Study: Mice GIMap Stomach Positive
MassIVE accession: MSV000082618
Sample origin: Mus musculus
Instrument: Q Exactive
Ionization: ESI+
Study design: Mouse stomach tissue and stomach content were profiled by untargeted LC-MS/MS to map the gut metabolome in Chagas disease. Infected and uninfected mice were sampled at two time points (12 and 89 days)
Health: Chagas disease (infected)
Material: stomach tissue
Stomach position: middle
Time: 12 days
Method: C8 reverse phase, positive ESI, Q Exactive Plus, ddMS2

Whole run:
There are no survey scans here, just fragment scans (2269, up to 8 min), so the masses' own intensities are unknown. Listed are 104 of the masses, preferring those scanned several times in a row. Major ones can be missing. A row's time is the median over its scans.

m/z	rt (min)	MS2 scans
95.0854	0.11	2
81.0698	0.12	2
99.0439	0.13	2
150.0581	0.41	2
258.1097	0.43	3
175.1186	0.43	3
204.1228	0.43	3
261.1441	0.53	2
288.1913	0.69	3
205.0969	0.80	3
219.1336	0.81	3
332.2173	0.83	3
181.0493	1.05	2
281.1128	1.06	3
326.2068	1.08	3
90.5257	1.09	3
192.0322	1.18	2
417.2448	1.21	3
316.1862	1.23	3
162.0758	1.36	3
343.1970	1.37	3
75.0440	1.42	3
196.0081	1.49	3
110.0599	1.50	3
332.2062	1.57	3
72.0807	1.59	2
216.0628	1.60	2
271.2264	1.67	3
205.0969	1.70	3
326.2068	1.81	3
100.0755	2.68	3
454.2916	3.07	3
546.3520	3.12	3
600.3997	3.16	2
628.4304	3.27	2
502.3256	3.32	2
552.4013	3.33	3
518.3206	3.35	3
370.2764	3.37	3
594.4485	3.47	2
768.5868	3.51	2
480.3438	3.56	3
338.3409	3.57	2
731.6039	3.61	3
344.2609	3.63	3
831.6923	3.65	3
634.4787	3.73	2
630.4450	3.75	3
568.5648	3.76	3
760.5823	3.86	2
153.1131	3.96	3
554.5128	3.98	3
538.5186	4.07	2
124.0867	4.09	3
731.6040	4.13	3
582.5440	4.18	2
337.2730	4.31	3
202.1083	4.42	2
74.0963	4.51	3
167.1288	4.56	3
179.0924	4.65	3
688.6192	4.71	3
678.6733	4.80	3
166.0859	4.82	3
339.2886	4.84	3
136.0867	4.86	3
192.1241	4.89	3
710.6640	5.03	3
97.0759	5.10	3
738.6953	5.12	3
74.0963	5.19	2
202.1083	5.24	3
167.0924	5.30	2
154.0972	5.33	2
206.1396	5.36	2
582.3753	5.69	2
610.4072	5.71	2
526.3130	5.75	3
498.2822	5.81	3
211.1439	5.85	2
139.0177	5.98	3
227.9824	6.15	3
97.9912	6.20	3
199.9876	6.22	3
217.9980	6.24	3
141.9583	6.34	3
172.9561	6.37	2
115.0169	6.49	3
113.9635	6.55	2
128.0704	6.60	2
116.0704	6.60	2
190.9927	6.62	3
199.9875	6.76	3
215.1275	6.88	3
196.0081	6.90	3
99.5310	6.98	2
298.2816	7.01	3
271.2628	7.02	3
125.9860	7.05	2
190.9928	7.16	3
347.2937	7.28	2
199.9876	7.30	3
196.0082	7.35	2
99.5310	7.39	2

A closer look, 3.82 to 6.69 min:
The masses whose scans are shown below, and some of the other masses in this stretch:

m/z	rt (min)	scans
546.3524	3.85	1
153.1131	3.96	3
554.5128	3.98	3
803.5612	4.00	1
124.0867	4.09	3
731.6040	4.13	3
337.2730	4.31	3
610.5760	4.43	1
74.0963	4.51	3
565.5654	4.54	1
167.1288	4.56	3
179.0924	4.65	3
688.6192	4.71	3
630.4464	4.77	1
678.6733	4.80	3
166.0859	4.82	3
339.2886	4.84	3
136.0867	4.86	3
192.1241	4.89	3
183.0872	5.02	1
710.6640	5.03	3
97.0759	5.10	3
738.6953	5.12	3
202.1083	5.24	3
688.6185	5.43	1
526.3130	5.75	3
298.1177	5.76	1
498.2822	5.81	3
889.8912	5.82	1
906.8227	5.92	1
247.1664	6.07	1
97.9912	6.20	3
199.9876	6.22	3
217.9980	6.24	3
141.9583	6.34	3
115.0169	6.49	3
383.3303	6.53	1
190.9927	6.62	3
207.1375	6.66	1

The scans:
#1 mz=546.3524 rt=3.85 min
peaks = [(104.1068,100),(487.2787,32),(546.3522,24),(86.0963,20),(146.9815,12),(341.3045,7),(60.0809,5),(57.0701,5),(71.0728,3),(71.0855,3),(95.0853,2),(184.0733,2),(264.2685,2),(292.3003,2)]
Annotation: C26H54NNaO7P+; most likely C26H54NO7P as [M+Na]+. No structure assigned. Estimated probability 0.98.
Peak assignments:
546.3522 precursor
487.2787 C23H45NaO7P+ (loss of C3H9N)
341.3045 C21H41O3+
146.9815 C2H5NaO4P+
104.1068 C5H14NO+
86.0963 C5H12N+
60.0809 C3H10N+
57.0701 C4H9+

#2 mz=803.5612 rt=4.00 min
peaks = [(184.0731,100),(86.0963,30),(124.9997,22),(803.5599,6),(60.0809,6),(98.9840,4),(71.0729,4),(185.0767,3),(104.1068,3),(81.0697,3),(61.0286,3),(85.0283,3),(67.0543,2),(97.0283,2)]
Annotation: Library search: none. Formula: undetermined. Small ions: 86.0963 C5H12N+, 60.0809 C3H10N+.

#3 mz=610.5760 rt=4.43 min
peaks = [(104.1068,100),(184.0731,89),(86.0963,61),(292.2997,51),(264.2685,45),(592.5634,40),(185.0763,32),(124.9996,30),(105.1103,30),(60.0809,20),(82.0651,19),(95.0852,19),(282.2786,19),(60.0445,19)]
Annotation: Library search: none. Formula: undetermined. Small ions: 104.1068 C5H14NO+, 95.0852 C7H11+, 86.0963 C5H12N+, 82.0651 C5H8N+, 60.0809 C3H10N+, 60.0445 C2H6NO+. Commonly read as 104.1068 (choline), though other structures fit.

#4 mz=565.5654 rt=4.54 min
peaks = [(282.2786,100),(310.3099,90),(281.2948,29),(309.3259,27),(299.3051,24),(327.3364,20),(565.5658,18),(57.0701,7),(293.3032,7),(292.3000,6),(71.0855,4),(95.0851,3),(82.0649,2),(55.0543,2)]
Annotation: [M+H]+ of C36H72N2O2; probably N-[2-(hexadecanoylamino)ethyl]octadecanamide, CCCCCCCCCCCCCCCCCC(=O)NCCNC(=O)CCCCCCCCCCCCCCC or a near isomer. Estimated probability 0.73. Likely class: Fatty Acyls.
Peak assignments:
565.5658 precursor
327.3364 C20H43N2O+
310.3099 C20H40NO+
309.3259 C20H41N2+
299.3051 C18H39N2O+
292.3000 C20H38N+
282.2786 C18H36NO+
281.2948 C18H37N2+
71.0855 C5H11+
57.0701 C4H9+

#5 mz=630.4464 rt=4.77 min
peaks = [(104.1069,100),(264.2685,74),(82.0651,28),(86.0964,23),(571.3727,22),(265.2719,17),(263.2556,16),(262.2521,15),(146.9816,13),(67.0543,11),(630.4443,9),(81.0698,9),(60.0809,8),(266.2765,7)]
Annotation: Tentatively the lipid LPC 24:0 (C32H66NO7P, [M+Na]+). Estimated probability 0.68.
Peak assignments:
630.4443 precursor
571.3727 C29H57NaO7P+ (loss of C3H9N)
264.2685 C18H34N+
262.2521 C18H32N+
146.9816 C2H5NaO4P+
104.1069 C5H14NO+
86.0964 C5H12N+
82.0651 C5H8N+
81.0698 C6H9+
67.0543 C5H7+
60.0809 C3H10N+

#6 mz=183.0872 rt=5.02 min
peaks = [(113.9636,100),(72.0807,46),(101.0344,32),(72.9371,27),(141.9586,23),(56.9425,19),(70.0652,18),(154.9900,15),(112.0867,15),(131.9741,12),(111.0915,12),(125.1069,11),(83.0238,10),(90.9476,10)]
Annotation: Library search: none. Formula: undetermined. Small ions: 112.0867 C5H10N3+, 111.0915 C6H11N2+, 101.0344 C3H5N2O2+, 83.0238 C3H3N2O+, 72.0807 C4H10N+, 70.0652 C4H8N+. Commonly read as 70.0652 (proline immonium), though other structures fit.

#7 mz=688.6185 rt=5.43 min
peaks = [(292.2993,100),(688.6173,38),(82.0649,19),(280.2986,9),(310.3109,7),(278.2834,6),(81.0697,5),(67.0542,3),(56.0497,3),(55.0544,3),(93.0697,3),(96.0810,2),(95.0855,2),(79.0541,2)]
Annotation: Tentatively the lipid Cer 42:1;O3 (C42H83NO4, [M+Na]+). This ion alone may not settle the call. Estimated probability 0.69.
Peak assignments:
688.6173 precursor
310.3109 C20H40NO+
292.2993 C20H38N+
280.2986 C19H38N+
278.2834 C19H36N+
82.0649 C5H8N+
81.0697 C6H9+

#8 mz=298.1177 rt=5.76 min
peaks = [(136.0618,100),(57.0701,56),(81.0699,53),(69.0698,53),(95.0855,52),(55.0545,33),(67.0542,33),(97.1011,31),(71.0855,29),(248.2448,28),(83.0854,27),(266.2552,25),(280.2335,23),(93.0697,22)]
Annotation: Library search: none. Formula: undetermined. Small ions: 136.0618 C5H6N5+, 97.1011 C7H13+, 95.0855 C7H11+, 93.0697 C7H9+, 83.0854 C6H11+, 81.0699 C6H9+, 71.0855 C5H11+, 69.0698 C5H9+, 67.0542 C5H7+, 57.0701 C4H9+, 55.0545 C4H7+. Commonly read as 136.0618 (protonated adenine), though other structures fit.

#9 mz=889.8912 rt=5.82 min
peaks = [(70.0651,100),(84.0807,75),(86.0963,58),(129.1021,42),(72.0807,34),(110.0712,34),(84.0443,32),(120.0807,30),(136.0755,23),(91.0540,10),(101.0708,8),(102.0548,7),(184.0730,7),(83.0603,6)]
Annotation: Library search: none. Formula: undetermined. Small ions: 136.0755 C8H10NO+, 129.1021 C6H13N2O+, 120.0807 C8H10N+, 110.0712 C5H8N3+, 102.0548 C4H8NO2+, 101.0708 C4H9N2O+, 91.0540 C7H7+, 86.0963 C5H12N+, 84.0807 C5H10N+, 84.0443 C4H6NO+, 83.0603 C4H7N2+, 72.0807 C4H10N+, 70.0651 C4H8N+. Commonly read as 136.0755 (tyrosine immonium), 120.0807 (phenylalanine immonium), 110.0712 (histidine immonium), though other structures fit.

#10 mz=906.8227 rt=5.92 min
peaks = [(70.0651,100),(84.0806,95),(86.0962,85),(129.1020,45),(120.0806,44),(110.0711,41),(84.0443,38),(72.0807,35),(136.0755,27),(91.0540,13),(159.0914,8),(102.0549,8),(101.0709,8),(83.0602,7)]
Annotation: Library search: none. Formula: undetermined. Small ions: 159.0914 C10H11N2+, 136.0755 C8H10NO+, 129.1020 C6H13N2O+, 120.0806 C8H10N+, 110.0711 C5H8N3+, 102.0549 C4H8NO2+, 101.0709 C4H9N2O+, 91.0540 C7H7+, 86.0962 C5H12N+, 84.0806 C5H10N+, 84.0443 C4H6NO+, 83.0602 C4H7N2+, 72.0807 C4H10N+, 70.0651 C4H8N+. Commonly read as 136.0755 (tyrosine immonium), 120.0806 (phenylalanine immonium), 110.0711 (histidine immonium), though other structures fit.

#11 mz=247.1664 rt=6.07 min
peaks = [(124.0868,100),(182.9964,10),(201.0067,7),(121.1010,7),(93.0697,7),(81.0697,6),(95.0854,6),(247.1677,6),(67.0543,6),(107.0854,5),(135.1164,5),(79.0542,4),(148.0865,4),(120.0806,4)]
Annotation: Composition C12H19N6+; not identified further. Estimated probability 0.98.
Peak assignments:
247.1677 precursor
124.0868 C6H10N3+ (loss of C6H9N3)
107.0854 C8H11+ (loss of C4H8N6)
95.0854 C7H11+ (loss of C5H8N6)
93.0697 C7H9+ (loss of C5H10N6)
81.0697 C6H9+ (loss of C6H10N6)
79.0542 C6H7+ (loss of C6H12N6)
67.0543 C5H7+ (loss of C7H12N6)

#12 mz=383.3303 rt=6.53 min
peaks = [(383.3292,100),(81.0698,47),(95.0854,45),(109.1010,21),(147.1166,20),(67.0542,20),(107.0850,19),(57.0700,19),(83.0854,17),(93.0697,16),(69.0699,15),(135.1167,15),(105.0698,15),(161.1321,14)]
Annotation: Level 3: related to the [M+H-2H2O]+ ion of Protopanaxadiol, CC(C)=CCCC(C)(O)C1CCC2(C)C1C(O)CC1C3(C)CCC(O)C(C)(C)C3CCC12C, with -C3H6 (-42.0470 Da). (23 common, 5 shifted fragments) Ion formula C27H43O+. The scaffold is a hypothesis.
Peak assignments:
383.3292 precursor
161.1321 C12H17+
147.1166 C11H15+
135.1167 C10H15+
109.1010 C8H13+
107.0850 C8H11+
105.0698 C8H9+
95.0854 C7H11+
93.0697 C7H9+
83.0854 C6H11+
81.0698 C6H9+
69.0699 C5H9+
67.0542 C5H7+
57.0700 C4H9+

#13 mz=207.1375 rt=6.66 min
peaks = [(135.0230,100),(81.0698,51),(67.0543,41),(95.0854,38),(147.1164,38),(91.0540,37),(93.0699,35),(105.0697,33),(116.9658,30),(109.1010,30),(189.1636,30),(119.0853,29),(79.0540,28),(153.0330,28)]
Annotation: Composition C13H19O2+; not identified further. Estimated probability 0.99.
Peak assignments:
147.1164 C11H15+ (loss of C2H4O2)
119.0853 C9H11+ (loss of C4H8O2)
109.1010 C8H13+ (loss of C5H6O2)
105.0697 C8H9+ (loss of C5H10O2)
95.0854 C7H11+ (loss of C6H8O2)
93.0699 C7H9+ (loss of C6H10O2)
91.0540 C7H7+ (loss of C6H12O2)
81.0698 C6H9+ (loss of C7H10O2)
79.0540 C6H7+ (loss of C7H12O2)
67.0543 C5H7+ (loss of C8H12O2)

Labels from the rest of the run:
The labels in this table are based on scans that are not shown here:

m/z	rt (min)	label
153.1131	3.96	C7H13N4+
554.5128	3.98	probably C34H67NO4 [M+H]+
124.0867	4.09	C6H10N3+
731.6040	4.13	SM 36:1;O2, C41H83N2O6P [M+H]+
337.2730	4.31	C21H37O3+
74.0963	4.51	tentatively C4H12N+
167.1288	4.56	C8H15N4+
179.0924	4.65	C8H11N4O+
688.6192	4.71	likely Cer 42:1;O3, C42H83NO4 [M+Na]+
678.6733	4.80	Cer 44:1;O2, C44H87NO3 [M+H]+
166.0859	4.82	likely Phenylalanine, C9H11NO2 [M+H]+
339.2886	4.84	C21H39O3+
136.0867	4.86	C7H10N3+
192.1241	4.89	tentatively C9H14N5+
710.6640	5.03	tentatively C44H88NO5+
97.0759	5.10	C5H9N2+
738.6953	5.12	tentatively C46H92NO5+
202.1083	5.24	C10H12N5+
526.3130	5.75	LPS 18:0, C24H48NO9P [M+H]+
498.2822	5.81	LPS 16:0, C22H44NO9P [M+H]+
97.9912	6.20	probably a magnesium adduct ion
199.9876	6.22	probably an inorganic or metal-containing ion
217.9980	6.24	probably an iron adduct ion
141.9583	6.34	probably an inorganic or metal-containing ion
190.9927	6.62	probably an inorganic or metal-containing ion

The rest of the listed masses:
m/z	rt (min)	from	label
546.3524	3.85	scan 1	probably C26H54NO7P [M+Na]+
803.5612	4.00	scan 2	unknown
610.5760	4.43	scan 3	unknown
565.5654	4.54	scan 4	likely N-[2-(hexadecanoylamino)ethyl]octadecanamide or an isomer, C36H72N2O2 [M+H]+, usually a lab contaminant
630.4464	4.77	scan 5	tentatively LPC 24:0, C32H66NO7P [M+Na]+
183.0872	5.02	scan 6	unknown
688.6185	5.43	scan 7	tentatively Cer 42:1;O3, C42H83NO4 [M+Na]+
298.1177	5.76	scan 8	unknown
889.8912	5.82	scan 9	unknown
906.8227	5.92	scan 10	unknown
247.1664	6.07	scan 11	C12H19N6+
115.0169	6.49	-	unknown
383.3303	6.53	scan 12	C27H43O+
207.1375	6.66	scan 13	C13H19O2+